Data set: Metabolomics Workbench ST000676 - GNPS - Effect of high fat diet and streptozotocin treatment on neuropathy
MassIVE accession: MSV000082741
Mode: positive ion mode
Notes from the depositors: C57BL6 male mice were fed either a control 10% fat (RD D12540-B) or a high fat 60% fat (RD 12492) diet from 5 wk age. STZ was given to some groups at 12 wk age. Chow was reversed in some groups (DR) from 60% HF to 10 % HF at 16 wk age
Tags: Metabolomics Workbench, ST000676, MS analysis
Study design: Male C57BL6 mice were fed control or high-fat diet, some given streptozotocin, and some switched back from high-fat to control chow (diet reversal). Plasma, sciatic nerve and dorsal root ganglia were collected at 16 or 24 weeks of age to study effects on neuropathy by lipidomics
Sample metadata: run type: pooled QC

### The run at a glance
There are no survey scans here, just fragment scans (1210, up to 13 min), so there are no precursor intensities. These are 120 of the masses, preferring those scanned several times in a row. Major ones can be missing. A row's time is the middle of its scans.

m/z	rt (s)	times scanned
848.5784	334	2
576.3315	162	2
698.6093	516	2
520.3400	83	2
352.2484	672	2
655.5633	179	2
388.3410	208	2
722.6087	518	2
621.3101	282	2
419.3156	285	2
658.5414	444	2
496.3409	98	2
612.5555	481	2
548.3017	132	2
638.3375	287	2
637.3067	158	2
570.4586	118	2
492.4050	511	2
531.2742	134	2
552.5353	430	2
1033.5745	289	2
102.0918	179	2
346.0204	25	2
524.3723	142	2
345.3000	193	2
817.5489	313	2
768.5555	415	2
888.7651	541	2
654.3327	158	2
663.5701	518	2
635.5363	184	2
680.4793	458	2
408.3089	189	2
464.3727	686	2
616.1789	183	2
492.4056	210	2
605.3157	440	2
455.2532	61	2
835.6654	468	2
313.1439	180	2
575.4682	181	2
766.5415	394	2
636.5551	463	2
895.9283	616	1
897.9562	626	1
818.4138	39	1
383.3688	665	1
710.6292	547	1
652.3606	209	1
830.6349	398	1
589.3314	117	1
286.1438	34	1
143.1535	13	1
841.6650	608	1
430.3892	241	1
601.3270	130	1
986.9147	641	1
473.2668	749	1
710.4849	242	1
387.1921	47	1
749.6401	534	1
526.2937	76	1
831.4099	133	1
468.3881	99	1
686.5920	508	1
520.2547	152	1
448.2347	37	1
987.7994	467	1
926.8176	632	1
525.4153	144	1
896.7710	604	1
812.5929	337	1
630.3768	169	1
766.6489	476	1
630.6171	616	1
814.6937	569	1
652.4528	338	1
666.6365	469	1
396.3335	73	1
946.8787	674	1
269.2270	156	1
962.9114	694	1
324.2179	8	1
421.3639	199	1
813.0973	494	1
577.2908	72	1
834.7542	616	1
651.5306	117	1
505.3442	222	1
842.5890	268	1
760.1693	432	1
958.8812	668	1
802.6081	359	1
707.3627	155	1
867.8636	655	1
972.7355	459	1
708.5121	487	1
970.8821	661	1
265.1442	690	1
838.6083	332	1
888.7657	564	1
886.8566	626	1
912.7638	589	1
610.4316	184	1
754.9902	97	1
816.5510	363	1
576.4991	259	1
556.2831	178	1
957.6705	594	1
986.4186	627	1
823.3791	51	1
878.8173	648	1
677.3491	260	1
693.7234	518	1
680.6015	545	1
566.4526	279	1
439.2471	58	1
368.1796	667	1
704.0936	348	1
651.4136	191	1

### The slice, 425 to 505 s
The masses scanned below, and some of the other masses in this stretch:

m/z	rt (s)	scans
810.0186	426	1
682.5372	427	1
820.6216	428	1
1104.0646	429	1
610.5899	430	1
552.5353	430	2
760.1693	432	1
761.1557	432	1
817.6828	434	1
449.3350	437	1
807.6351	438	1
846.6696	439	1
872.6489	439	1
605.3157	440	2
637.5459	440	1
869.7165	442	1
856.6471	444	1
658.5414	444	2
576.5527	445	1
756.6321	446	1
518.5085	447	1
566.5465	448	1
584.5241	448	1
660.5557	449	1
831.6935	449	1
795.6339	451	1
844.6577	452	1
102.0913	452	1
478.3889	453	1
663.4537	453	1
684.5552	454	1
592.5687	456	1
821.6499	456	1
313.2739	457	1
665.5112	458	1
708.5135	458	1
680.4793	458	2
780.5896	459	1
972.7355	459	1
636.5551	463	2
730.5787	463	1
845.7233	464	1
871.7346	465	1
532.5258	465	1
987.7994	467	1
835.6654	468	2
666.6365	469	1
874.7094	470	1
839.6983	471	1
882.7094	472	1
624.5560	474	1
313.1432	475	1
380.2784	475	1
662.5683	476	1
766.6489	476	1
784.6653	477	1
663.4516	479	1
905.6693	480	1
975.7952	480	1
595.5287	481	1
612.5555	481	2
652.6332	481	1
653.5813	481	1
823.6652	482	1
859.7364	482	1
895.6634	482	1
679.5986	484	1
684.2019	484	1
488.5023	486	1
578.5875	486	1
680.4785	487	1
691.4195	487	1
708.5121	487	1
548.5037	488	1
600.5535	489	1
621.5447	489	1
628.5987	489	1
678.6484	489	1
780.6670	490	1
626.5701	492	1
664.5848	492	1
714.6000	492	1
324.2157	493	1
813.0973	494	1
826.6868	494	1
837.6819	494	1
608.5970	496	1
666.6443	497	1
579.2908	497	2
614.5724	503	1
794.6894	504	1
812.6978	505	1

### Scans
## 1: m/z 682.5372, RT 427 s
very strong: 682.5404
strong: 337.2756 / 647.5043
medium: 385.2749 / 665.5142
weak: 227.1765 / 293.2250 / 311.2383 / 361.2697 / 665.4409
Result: Fragments are those of a diacylglycerol. Mass fits DG 18:2_22:6, C43H68O5, as [M+NH4]+. Chain lengths come from the fragments; sn-positions and double-bond positions are open.
Fragment ions: 293.2250 C22H29+; 311.2383 C22H31O+; 337.2756 C21H37O3+; 385.2749 C25H37O3+; 647.5043 C43H67O4+; 665.5142 C43H69O5+; 682.5404 C43H72NO5+ precursor

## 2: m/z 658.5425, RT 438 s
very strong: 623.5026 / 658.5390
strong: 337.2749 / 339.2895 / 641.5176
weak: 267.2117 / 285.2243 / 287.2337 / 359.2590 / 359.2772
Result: [M+NH4]+ of DG 38:6, C41H68O5 (rule-based lipid annotation).
Fragment ions: 267.2117 C20H27+; 337.2749 C21H37O3+; 339.2895 C21H39O3+; 359.2590 C23H35O3+; 359.2772 C20H39O5+; 623.5026 C41H67O4+; 641.5176 C41H69O5+; 658.5390 C41H72NO5+ precursor

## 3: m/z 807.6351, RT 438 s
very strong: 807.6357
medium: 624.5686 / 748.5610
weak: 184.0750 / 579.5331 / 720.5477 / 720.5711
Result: Lipid SM 40:2;O2 (C45H89N2O6P, [M+Na]+); chains and positions are not fixed. Estimated probability 0.99.
Fragment ions: 748.5610 C42H80NNaO6P+; 807.6357 C45H89N2NaO6P+ precursor

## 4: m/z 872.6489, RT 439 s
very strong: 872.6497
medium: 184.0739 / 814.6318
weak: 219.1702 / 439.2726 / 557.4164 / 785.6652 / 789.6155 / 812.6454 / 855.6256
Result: ether phosphatidylcholine; PC O-44:8; C52H90NO7P; [M+H]+.
Fragment ions: 184.0739 C5H15NO4P+; 789.6155 C48H86O6P+; 855.6256 C52H88O7P+; 872.6497 C52H91NO7P+ precursor

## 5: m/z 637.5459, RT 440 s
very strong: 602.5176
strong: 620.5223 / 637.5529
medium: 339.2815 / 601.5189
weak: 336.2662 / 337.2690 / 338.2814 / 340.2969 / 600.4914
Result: Best ion formula, uncertain: C38H73N2O5+. Estimated probability 0.59.
Possible structures for C38H69NO5 [M+NH4]+ (probability): CCCCCC=CCC=CCCCCCCCC(=O)OC(CO)COC(=O)CCCCCCCC=CCCCCCCCN (in silico): 0.07; CCCCCC=CCC=CCCCCCCCC(=O)OC(CCCCCCCCC)CCCCCCCC(=O)NCC(=O)O: 0.06; other: 0.87
Fragment ions: 337.2690 C16H37N2O5+; 339.2815 C23H35N2+; 602.5176 C38H68NO4+; 620.5223 C38H70NO5+; 637.5529 C38H73N2O5+ precursor

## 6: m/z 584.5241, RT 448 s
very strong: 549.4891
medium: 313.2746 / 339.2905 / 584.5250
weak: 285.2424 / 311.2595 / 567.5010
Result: C35H70NO5+; most likely C35H66O5 as [M+NH4]+. No structure assigned. Estimated probability 1.00.
Fragment ions: 285.2424 C17H33O3+; 311.2595 C19H35O3+; 313.2746 C19H37O3+; 339.2905 C21H39O3+; 549.4891 C35H65O4+; 567.5010 C35H67O5+; 584.5250 C35H70NO5+ precursor

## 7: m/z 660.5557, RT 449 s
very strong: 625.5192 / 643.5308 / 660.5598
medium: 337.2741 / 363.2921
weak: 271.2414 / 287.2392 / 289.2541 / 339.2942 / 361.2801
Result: The ion is C41H74NO5+. Estimated probability 1.00.
Fragment ions: 271.2414 C20H31+; 289.2541 C20H33O+; 337.2741 C21H37O3+; 625.5192 C41H69O4+; 643.5308 C41H71O5+; 660.5598 C41H74NO5+ precursor

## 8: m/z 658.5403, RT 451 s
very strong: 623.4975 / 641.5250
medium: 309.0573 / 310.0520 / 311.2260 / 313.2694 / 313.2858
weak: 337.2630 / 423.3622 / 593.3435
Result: The ion is C41H72NO5+. A better scan would help confirm this.

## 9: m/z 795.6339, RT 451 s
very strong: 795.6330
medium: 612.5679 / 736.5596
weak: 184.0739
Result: C44H89N2NaO6P+; most likely C44H89N2O6P as [M+Na]+. No structure assigned. Estimated probability 0.95.
Fragment ions: 736.5596 C41H80NNaO6P+; 795.6330 C44H89N2NaO6P+ precursor

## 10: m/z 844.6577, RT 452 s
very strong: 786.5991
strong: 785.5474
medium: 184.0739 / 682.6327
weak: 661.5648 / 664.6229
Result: Best ion formula, uncertain: C49H92NNaO6P+. This ion alone may not settle the call.

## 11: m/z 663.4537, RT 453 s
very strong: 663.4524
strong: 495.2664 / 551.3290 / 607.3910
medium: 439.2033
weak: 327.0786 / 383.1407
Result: Putatively Tris(2,4-di-tert-butylphenyl)phosphate (C42H63O4P, [M+H]+): O(c1ccc(C(C)(C)C)cc1C(C)(C)C)P(=O)(Oc1ccc(C(C)(C)C)cc1C(C)(C)C)Oc1ccc(C(C)(C)C)cc1C(C)(C)C.
Fragment ions: 383.1407 C22H24O4P+; 439.2033 C26H32O4P+; 495.2664 C30H40O4P+; 551.3290 C34H48O4P+; 607.3910 C38H56O4P+; 663.4524 C42H64O4P+ precursor

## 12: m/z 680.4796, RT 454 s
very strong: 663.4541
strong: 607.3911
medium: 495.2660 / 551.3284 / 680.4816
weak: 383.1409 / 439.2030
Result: Elutes with scan 11, and the two masses fit one molecule, C42H63O4P, as [M+H]+ there and [M+NH4]+ here. [M+NH4]+ of C42H63O4P; best candidate, uncertain: Tris(2,4-di-tert-butylphenyl)phosphate, CC(C)(C)c1ccc(OP(=O)(Oc2ccc(C(C)(C)C)cc2C(C)(C)C)Oc2ccc(C(C)(C)C)cc2C(C)(C)C)c(C(C)(C)C)c1. Estimated probability 0.61. Likely class: Organic phosphoric acids and derivatives.
Possible structures for C42H63O4P [M+NH4]+ (probability): Tris(2,4-di-tert-butylphenyl)phosphate, CC(C)(C)c1ccc(OP(=O)(Oc2ccc(C(C)(C)C)cc2C(C)(C)C)Oc2ccc(C(C)(C)C)cc2C(C)(C)C)c(C(C)(C)C)c1: 0.61; tris(3,5-ditert-butylphenyl) phosphate, CC(C)(C)c1cc(OP(=O)(Oc2cc(C(C)(C)C)cc(C(C)(C)C)c2)Oc2cc(C(C)(C)C)cc(C(C)(C)C)c2)cc(C(C)(C)C)c1: 0.04; other: 0.35
Fragment ions: 439.2030 C26H32O4P+; 495.2660 C30H40O4P+; 551.3284 C34H48O4P+; 607.3911 C38H56O4P+; 663.4541 C42H64O4P+; 680.4816 C42H67NO4P+ precursor

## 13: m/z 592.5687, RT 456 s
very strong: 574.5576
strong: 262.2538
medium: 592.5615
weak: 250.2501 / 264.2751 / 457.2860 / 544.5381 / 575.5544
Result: C38H74NO3+; most likely C38H73NO3 as [M+H]+. No structure assigned. Estimated probability 0.97.
Fragment ions: 262.2538 C18H32N+; 574.5576 C38H72NO2+; 592.5615 C38H74NO3+ precursor

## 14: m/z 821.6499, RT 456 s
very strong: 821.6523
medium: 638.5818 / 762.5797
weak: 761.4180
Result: C46H91N2NaO6P+; most likely C46H91N2O6P as [M+Na]+. No structure assigned. Estimated probability 0.99.
Fragment ions: 762.5797 C43H82NNaO6P+; 821.6523 C46H91N2NaO6P+ precursor

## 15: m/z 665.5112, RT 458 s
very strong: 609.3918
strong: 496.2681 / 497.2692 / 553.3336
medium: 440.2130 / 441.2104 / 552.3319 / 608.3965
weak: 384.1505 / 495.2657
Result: The ion is C41H70NaO5+. This ion alone may not settle the call.

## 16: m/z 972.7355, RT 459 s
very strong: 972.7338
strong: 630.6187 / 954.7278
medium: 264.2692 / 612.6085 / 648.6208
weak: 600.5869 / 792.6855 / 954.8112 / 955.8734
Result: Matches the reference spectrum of Hex2Cer 18:1;O2/24:1: C54H101NO13, ion [M+H]+.
Fragment ions: 264.2692 C18H34N+; 612.6085 C42H78NO+; 630.6187 C42H80NO2+; 792.6855 C52H90NO4+; 954.7278 C54H100NO12+; 972.7338 C54H102NO13+ precursor

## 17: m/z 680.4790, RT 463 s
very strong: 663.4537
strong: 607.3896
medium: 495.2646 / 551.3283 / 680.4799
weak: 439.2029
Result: Elutes with scan 11, and together they fit one molecule, C42H63O4P, as [M+H]+ there and [M+NH4]+ here. [M+NH4]+ of C42H63O4P; best candidate, uncertain: Tris(2,4-di-tert-butylphenyl)phosphate, CC(C)(C)c1ccc(OP(=O)(Oc2ccc(C(C)(C)C)cc2C(C)(C)C)Oc2ccc(C(C)(C)C)cc2C(C)(C)C)c(C(C)(C)C)c1. Estimated probability 0.61.
Possible structures for C42H63O4P [M+NH4]+ (probability): Tris(2,4-di-tert-butylphenyl)phosphate, CC(C)(C)c1ccc(OP(=O)(Oc2ccc(C(C)(C)C)cc2C(C)(C)C)Oc2ccc(C(C)(C)C)cc2C(C)(C)C)c(C(C)(C)C)c1: 0.61; tris(3,5-ditert-butylphenyl) phosphate, CC(C)(C)c1cc(OP(=O)(Oc2cc(C(C)(C)C)cc(C(C)(C)C)c2)Oc2cc(C(C)(C)C)cc(C(C)(C)C)c2)cc(C(C)(C)C)c1: 0.04; other: 0.35
Fragment ions: 439.2029 C26H32O4P+; 495.2646 C30H40O4P+; 551.3283 C34H48O4P+; 607.3896 C38H56O4P+; 663.4537 C42H64O4P+; 680.4799 C42H67NO4P+ precursor

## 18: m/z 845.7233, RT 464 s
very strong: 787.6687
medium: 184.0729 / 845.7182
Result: Likely the lipid HexCer 42:1;O3 (C48H93NO9, [M+NH4]+). A better scan would help confirm this. Estimated probability 0.81.
Fragment ions: 787.6687 C46H91O9+; 845.7182 C48H97N2O9+ precursor

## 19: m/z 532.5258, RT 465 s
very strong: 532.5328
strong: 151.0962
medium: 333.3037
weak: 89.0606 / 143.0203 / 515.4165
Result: C32H70NO4+; most likely C32H66O4 as [M+NH4]+. No structure assigned. Estimated probability 0.73.
Possible structures for C32H66O4 [M+NH4]+ (probability): 2-[2-(2-hexacosoxyethoxy)ethoxy]ethanol, CCCCCCCCCCCCCCCCCCCCCCCCCCOCCOCCOCCO: 0.37; 1-[2-[2-(2-tridecoxyethoxy)ethoxy]ethoxy]tridecane, CCCCCCCCCCCCCOCCOCCOCCOCCCCCCCCCCCCC: 0.12; other: 0.51
Fragment ions: 151.0962 C6H15O4+; 532.5328 C32H70NO4+ precursor

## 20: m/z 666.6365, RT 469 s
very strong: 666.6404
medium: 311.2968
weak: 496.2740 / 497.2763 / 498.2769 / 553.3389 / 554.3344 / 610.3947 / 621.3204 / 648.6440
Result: Best ion formula, uncertain: C42H84NO4+. A better scan would help confirm this. Estimated probability 0.88.
Fragment ions: 311.2968 C20H39O2+; 666.6404 C42H84NO4+ precursor

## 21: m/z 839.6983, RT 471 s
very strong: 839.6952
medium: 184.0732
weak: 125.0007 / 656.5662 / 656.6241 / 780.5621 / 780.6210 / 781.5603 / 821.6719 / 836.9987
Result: C49H96N2O6P+; most likely C49H95N2O6P as [M+H]+. No structure assigned. Estimated probability 0.82.
Fragment ions: 184.0732 C5H15NO4P+; 839.6952 C49H96N2O6P+ precursor

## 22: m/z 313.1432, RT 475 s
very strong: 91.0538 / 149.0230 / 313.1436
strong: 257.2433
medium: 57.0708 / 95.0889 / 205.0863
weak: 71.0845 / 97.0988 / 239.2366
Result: Tentatively Benzyl butyl phthalate, CCCCOC(=O)c1ccccc1C(=O)OCc1ccccc1 or a related isomer (C19H20O4, [M+H]+). Estimated probability 0.69. Likely class: Benzene and substituted derivatives.
Fragment ions: 57.0708 C4H9+; 71.0845 C5H11+; 91.0538 C7H7+; 149.0230 C8H5O3+; 205.0863 C12H13O3+; 313.1436 C19H21O4+ precursor

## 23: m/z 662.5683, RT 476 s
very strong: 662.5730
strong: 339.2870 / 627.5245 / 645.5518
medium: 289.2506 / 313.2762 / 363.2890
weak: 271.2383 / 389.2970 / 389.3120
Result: Best ion formula, uncertain: C41H76NO5+. A better scan would help confirm this.

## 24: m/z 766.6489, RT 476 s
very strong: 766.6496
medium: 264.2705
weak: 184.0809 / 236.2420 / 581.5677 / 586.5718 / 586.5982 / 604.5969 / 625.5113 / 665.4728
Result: Losses from the precursor: C6H10O5 to 604.5969. No confident formula. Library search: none.

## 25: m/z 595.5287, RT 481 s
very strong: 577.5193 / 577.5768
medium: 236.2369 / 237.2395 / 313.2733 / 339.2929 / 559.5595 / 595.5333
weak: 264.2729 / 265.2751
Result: C37H71O5+; most likely C37H70O5 as [M+H]+. No structure assigned.

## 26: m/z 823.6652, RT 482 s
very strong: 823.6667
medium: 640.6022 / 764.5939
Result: Lipid SM 41:1;O2 (C46H93N2O6P, [M+Na]+); chains and positions are not fixed. Estimated probability 0.95.
Fragment ions: 764.5939 C43H84NNaO6P+; 823.6667 C46H93N2NaO6P+ precursor

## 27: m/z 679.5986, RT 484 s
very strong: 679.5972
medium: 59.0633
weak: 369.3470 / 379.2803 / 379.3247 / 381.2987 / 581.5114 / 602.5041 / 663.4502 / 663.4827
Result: Best ion formula, uncertain: C41H79N2O5+. This ion alone may not settle the call.

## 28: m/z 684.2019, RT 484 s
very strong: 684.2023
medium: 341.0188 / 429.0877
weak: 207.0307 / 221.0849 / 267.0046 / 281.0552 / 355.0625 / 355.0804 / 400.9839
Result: Reads as siloxane background ion. Estimated probability 0.95.

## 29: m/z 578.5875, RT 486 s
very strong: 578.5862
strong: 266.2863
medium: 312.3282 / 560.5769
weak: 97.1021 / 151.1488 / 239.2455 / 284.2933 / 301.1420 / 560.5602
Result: The ion is C38H76NO2+.

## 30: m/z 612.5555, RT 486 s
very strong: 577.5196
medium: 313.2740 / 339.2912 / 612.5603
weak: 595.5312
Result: Elutes with scan 25, and the two masses fit one molecule, C37H70O5, as [M+H]+ there and [M+NH4]+ here. The ion is then C37H74NO5+.
Fragment ions: 313.2740 C19H37O3+; 339.2912 C21H39O3+; 577.5196 C37H69O4+; 612.5603 C37H74NO5+ precursor

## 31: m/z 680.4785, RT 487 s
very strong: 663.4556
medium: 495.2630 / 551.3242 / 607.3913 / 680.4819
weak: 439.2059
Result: [M+NH4]+ of C42H63O4P; best candidate, uncertain: Tris(2,4-di-tert-butylphenyl)phosphate, CC(C)(C)c1ccc(OP(=O)(Oc2ccc(C(C)(C)C)cc2C(C)(C)C)Oc2ccc(C(C)(C)C)cc2C(C)(C)C)c(C(C)(C)C)c1. Estimated probability 0.61.
Possible structures for C42H63O4P [M+NH4]+ (probability): Tris(2,4-di-tert-butylphenyl)phosphate, CC(C)(C)c1ccc(OP(=O)(Oc2ccc(C(C)(C)C)cc2C(C)(C)C)Oc2ccc(C(C)(C)C)cc2C(C)(C)C)c(C(C)(C)C)c1: 0.61; tris(3,5-ditert-butylphenyl) phosphate, CC(C)(C)c1cc(OP(=O)(Oc2cc(C(C)(C)C)cc(C(C)(C)C)c2)Oc2cc(C(C)(C)C)cc(C(C)(C)C)c2)cc(C(C)(C)C)c1: 0.04; other: 0.35
Fragment ions: 495.2630 C30H40O4P+; 607.3913 C38H56O4P+; 663.4556 C42H64O4P+; 680.4819 C42H67NO4P+ precursor

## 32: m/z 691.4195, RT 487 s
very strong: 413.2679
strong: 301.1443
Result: The ion is C40H60NaO8+. A better scan would help confirm this. Estimated probability 0.90.
Fragment ions: 301.1443 C18H21O4+

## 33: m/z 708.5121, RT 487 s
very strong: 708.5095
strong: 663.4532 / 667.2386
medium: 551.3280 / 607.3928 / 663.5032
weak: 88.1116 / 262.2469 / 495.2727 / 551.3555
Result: Losses from the precursor: C2H7N to 663.4532. By mass alone: 88.1116 C5H14N+. No confident formula. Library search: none.

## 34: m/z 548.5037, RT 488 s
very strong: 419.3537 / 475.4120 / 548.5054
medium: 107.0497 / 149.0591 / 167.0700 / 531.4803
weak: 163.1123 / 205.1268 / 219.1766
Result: Likely Irganox 1076, CCCCCCCCCCCCCCCCCCOC(=O)CCc1cc(C(C)(C)C)c(O)c(C(C)(C)C)c1 or a close isomer (C35H62O3, [M+NH4]+). Estimated probability 0.77. Likely class: Fatty Acyls.
Fragment ions: 107.0497 C7H7O+; 149.0591 C9H9O2+; 163.1123 C11H15O+; 167.0700 C9H11O3+; 419.3537 C27H47O3+; 475.4120 C31H55O3+; 531.4803 C35H63O3+; 548.5054 C35H66NO3+ precursor

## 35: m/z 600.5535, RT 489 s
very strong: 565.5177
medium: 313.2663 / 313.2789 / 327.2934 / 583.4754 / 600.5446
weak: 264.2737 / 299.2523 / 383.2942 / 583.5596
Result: Losses from the precursor: H2O + NH3 to 565.5177. Formula candidates: C36H74NO5+ 0.15. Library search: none.

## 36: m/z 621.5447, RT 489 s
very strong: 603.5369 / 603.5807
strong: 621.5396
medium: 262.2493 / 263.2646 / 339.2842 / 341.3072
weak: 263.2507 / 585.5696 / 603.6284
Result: Best ion formula, uncertain: C39H73O5+.

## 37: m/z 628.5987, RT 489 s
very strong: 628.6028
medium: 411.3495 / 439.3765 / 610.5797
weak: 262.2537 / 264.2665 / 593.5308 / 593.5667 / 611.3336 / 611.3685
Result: Best ion formula, uncertain: C42H78NO2+. A better scan would help confirm this.

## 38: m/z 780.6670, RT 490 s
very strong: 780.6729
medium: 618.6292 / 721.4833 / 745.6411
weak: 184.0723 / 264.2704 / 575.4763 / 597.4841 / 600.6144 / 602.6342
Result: The ion is C47H90NO7+. A better scan would help confirm this.

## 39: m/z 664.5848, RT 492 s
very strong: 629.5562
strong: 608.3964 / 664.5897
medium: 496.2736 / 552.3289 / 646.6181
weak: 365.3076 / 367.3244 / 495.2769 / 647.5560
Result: The ion is C41H78NO5+. A better scan would help confirm this.

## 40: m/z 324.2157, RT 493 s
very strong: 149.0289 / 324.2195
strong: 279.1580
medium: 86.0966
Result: Best ion formula, uncertain: C18H30NO4+. A better scan would help confirm this.

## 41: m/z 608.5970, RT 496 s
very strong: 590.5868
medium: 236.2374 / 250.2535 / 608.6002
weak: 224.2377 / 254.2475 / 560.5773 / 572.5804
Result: Tentatively the lipid Cer 39:1;O2 (C39H77NO3, [M+H]+). Estimated probability 0.62.
Fragment ions: 236.2374 C16H30N+; 250.2535 C17H32N+; 572.5804 C39H74NO+; 590.5868 C39H76NO2+; 608.6002 C39H78NO3+ precursor

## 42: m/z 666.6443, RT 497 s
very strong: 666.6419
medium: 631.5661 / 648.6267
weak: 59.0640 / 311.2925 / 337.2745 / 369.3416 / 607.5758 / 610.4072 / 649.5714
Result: The ion is C42H84NO4+. A better scan would help confirm this.

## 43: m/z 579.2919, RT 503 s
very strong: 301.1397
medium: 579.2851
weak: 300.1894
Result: Best ion formula, uncertain: C32H44NaO8+. Estimated probability 0.82.
Fragment ions: 301.1397 C16H22NaO4+

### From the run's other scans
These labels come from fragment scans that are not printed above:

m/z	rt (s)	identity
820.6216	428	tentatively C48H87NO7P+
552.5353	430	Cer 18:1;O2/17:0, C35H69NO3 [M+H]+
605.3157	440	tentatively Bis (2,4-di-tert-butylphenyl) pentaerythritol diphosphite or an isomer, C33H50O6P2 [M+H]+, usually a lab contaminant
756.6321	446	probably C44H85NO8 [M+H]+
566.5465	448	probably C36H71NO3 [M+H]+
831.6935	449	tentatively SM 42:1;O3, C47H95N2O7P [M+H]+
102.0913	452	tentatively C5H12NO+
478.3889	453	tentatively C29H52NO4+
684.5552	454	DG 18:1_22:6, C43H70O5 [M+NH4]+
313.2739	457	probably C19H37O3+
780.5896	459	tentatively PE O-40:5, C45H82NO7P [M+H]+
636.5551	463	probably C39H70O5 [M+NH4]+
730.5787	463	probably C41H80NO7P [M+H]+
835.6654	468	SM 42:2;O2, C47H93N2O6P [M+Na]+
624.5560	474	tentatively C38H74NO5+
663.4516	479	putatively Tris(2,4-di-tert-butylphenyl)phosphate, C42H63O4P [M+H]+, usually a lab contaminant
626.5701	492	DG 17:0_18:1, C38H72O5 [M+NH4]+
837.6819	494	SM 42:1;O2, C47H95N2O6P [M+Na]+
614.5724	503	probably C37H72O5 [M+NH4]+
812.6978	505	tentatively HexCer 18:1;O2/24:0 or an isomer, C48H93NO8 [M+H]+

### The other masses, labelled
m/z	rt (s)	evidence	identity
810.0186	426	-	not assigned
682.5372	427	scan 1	DG 18:2_22:6, C43H68O5 [M+NH4]+
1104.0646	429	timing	probably [2M+H]+ of the molecule that gives 552.5353 (Cer 18:1;O2/17:0)
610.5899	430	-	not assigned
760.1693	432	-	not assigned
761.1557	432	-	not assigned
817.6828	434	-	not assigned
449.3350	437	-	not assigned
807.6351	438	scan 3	SM 40:2;O2, C45H89N2O6P [M+Na]+
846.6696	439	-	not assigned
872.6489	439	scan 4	PC O-44:8, C52H90NO7P [M+H]+
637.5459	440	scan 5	tentatively C38H73N2O5+
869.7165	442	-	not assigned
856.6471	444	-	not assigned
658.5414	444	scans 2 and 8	DG 38:6, C41H68O5 [M+NH4]+
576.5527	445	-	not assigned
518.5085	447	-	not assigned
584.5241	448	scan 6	probably C35H66O5 [M+NH4]+
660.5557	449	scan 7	C41H74NO5+
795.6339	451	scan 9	probably C44H89N2O6P [M+Na]+
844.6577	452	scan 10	tentatively C49H92NNaO6P+
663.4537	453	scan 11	putatively Tris(2,4-di-tert-butylphenyl)phosphate, C42H63O4P [M+H]+, usually a lab contaminant
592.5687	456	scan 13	probably C38H73NO3 [M+H]+
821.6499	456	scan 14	probably C46H91N2O6P [M+Na]+
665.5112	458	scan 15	probably C41H70NaO5+
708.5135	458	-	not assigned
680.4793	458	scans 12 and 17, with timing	probably [M+NH4]+ of the molecule that gives 663.4537 (putatively Tris(2,4-di-tert-butylphenyl)phosphate), usually a lab contaminant
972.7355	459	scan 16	putatively Hex2Cer 18:1;O2/24:1, C54H101NO13 [M+H]+
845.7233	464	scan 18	likely HexCer 42:1;O3, C48H93NO9 [M+NH4]+
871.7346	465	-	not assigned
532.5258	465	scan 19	probably C32H66O4 [M+NH4]+
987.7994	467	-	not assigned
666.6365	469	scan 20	tentatively C42H84NO4+
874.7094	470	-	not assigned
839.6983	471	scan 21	probably C49H95N2O6P [M+H]+
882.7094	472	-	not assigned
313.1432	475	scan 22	tentatively Benzyl butyl phthalate or an isomer, C19H20O4 [M+H]+, usually a lab contaminant
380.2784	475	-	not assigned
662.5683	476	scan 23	tentatively C41H76NO5+
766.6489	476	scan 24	not assigned
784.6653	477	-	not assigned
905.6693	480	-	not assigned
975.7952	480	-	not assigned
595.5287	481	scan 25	probably C37H70O5 [M+H]+
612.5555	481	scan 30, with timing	probably [M+NH4]+ of the molecule that gives 595.5287 (C37H70O5)
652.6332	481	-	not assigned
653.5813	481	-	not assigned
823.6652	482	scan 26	SM 41:1;O2, C46H93N2O6P [M+Na]+
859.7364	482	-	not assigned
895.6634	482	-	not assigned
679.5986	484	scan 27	tentatively C41H79N2O5+
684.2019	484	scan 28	probably a siloxane background ion
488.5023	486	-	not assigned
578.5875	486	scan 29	probably C38H76NO2+
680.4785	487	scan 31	tentatively Tris(2,4-di-tert-butylphenyl)phosphate, C42H63O4P [M+NH4]+, usually a lab contaminant
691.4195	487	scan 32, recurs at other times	probably C40H60NaO8+ (perhaps background, or a peak's tail)
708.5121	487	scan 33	not assigned
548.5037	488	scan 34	likely Irganox 1076 or an isomer, C35H62O3 [M+NH4]+, usually a lab contaminant
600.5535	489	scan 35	not assigned
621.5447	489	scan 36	tentatively C39H73O5+
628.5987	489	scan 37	tentatively C42H78NO2+
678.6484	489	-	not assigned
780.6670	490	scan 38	probably C47H90NO7+
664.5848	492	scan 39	probably C41H78NO5+
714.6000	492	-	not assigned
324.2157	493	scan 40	tentatively C18H30NO4+
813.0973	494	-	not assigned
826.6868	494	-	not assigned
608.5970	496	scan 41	tentatively Cer 39:1;O2, C39H77NO3 [M+H]+
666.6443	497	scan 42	probably C42H84NO4+
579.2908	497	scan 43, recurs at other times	tentatively C32H44NaO8+ (perhaps background, or a peak's tail)
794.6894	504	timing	probably [M+H-H2O]+ of the molecule that gives 812.6978 (tentatively HexCer 18:1;O2/24:0 or an isomer)

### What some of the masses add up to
- At 430 s, 2 masses probably come from one molecule, Cer 18:1;O2/17:0 (C35H69NO3): 552.5353 [M+H]+ and 1104.0646 [2M+H]+.
- At 453 s, 2 masses probably come from one molecule, putatively Tris(2,4-di-tert-butylphenyl)phosphate (C42H63O4P), usually a lab contaminant: 663.4537 [M+H]+ and 680.4793 [M+NH4]+.
- At 481 s, 2 masses probably come from one molecule, C37H70O5: 595.5287 [M+H]+ and 612.5555 [M+NH4]+.
- At 505 s, 2 masses probably come from one molecule, tentatively HexCer 18:1;O2/24:0 or an isomer (C48H93NO8): 812.6978 [M+H]+ and 794.6894 [M+H-H2O]+.